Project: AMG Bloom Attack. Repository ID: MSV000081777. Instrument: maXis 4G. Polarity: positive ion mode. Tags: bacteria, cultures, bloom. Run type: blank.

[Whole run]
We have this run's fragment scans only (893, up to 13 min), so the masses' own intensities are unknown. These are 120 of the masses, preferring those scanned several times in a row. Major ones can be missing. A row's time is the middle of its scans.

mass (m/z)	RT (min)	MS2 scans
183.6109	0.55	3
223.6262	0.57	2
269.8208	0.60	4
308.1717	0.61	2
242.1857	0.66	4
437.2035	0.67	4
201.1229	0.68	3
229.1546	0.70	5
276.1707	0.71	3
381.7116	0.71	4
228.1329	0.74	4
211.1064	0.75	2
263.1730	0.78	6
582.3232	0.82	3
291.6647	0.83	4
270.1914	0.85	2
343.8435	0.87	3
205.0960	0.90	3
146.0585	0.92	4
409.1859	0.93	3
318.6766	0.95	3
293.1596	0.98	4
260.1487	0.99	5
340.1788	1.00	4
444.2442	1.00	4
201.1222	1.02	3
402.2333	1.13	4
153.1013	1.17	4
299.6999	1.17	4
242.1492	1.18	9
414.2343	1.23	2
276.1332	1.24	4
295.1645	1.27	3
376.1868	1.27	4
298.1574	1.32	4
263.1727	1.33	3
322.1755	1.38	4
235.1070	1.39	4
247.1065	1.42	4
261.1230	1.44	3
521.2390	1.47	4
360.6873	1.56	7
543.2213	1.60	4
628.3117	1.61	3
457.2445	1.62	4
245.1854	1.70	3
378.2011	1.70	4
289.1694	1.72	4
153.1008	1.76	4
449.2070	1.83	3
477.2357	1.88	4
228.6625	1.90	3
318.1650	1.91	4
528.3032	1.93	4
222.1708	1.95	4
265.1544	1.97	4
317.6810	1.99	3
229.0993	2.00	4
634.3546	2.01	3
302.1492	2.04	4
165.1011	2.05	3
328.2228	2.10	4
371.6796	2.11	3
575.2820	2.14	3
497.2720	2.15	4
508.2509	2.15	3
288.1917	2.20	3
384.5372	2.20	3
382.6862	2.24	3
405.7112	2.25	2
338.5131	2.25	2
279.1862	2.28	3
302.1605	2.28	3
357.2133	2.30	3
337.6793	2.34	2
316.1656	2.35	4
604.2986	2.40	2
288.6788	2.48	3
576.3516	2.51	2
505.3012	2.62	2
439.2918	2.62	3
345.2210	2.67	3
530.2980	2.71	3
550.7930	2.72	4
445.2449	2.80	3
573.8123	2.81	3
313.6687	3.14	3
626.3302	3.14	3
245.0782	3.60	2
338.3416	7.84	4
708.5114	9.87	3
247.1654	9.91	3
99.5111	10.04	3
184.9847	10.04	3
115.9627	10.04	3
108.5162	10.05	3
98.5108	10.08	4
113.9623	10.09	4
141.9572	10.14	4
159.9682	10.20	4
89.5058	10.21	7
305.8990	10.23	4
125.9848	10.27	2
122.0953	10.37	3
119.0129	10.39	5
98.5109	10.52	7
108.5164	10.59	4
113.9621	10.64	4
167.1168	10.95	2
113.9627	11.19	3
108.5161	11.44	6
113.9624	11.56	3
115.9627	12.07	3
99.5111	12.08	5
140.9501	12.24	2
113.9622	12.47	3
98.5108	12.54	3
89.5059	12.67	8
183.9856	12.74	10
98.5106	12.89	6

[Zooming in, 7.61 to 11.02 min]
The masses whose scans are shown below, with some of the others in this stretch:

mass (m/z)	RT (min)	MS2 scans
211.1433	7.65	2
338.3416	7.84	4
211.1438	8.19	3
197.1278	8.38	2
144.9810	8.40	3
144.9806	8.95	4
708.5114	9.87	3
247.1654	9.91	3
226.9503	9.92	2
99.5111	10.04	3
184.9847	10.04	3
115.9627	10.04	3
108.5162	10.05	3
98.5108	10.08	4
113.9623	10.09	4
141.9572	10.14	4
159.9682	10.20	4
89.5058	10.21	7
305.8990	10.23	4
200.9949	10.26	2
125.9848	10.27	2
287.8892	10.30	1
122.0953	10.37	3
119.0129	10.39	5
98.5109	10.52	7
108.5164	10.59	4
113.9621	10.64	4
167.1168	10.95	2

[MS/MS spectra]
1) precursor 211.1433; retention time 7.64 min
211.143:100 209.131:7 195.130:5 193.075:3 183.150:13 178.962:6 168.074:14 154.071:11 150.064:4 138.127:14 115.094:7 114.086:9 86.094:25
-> Composition C11H19N2O2+; not identified further.

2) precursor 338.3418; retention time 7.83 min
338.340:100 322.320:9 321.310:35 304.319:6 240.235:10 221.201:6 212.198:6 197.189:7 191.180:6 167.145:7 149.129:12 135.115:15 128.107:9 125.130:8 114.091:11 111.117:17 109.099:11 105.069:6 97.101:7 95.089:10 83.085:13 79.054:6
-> Tentative composition C22H44NO+.

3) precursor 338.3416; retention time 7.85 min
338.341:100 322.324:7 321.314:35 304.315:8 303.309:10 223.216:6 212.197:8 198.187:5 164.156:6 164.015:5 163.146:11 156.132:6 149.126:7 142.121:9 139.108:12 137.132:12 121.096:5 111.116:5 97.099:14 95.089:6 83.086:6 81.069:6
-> Ion C22H44NO+, likely [M+H]+ of C22H43NO; structure open.

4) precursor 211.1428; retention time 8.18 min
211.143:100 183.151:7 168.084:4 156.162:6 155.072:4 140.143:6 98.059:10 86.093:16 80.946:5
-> Tentative composition C11H19N2O2+.

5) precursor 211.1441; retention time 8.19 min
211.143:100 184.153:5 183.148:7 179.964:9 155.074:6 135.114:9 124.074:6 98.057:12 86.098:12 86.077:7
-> Ion C11H19N2O2+, likely [M+H]+ of C11H18N2O2; structure open.

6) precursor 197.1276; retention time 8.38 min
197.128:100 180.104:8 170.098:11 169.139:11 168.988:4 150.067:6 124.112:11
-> Tentative composition C10H17N2O2+. A better scan would help confirm this.

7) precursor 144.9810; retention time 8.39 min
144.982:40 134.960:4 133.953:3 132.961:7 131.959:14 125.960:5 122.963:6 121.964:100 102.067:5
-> Reads as inorganic or metal-containing ion.

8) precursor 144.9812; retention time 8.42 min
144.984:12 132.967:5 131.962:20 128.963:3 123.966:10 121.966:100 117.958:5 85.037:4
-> Reads as inorganic or metal-containing ion.

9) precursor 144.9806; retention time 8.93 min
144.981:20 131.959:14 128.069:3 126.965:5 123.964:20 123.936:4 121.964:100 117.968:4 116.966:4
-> Reads as inorganic or metal-containing ion.

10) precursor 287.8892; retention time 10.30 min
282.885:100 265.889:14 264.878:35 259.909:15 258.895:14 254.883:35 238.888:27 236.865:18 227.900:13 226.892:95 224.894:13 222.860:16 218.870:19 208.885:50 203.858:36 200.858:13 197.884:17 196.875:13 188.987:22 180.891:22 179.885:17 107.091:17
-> Reads as inorganic or metal-containing ion. A better scan would help confirm this.

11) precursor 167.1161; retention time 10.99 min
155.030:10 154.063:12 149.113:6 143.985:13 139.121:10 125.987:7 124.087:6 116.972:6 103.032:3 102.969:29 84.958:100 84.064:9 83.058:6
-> Tentative composition C9H15N2O+. A better scan would help confirm this. Much of the strong signal is not assigned to this ion.

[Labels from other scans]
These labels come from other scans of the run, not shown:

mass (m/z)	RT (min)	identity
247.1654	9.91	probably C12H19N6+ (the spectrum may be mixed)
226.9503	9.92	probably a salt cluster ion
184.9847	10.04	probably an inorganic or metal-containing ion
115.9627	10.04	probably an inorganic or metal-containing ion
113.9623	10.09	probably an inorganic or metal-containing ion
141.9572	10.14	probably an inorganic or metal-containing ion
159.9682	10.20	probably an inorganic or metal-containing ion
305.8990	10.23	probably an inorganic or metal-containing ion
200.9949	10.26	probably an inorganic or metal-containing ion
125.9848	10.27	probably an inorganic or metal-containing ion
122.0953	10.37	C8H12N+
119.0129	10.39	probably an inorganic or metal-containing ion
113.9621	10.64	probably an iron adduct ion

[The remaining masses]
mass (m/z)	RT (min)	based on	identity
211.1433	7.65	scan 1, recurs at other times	probably C11H19N2O2+ (perhaps background, or a peak's tail)
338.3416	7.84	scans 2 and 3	probably C22H43NO [M+H]+
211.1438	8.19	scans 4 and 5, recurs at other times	probably C11H18N2O2 [M+H]+ (perhaps background, or a peak's tail)
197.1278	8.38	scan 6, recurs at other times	tentatively C10H17N2O2+ (perhaps background, or a peak's tail)
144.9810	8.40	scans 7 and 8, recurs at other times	probably an inorganic or metal-containing ion (perhaps background, or a peak's tail)
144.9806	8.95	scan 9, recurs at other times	probably an inorganic or metal-containing ion (perhaps background, or a peak's tail)
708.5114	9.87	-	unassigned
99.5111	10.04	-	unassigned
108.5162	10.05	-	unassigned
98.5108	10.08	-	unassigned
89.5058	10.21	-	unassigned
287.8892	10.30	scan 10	probably an inorganic or metal-containing ion
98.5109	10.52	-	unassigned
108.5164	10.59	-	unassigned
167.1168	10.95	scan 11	tentatively C9H15N2O+ (the spectrum may be mixed)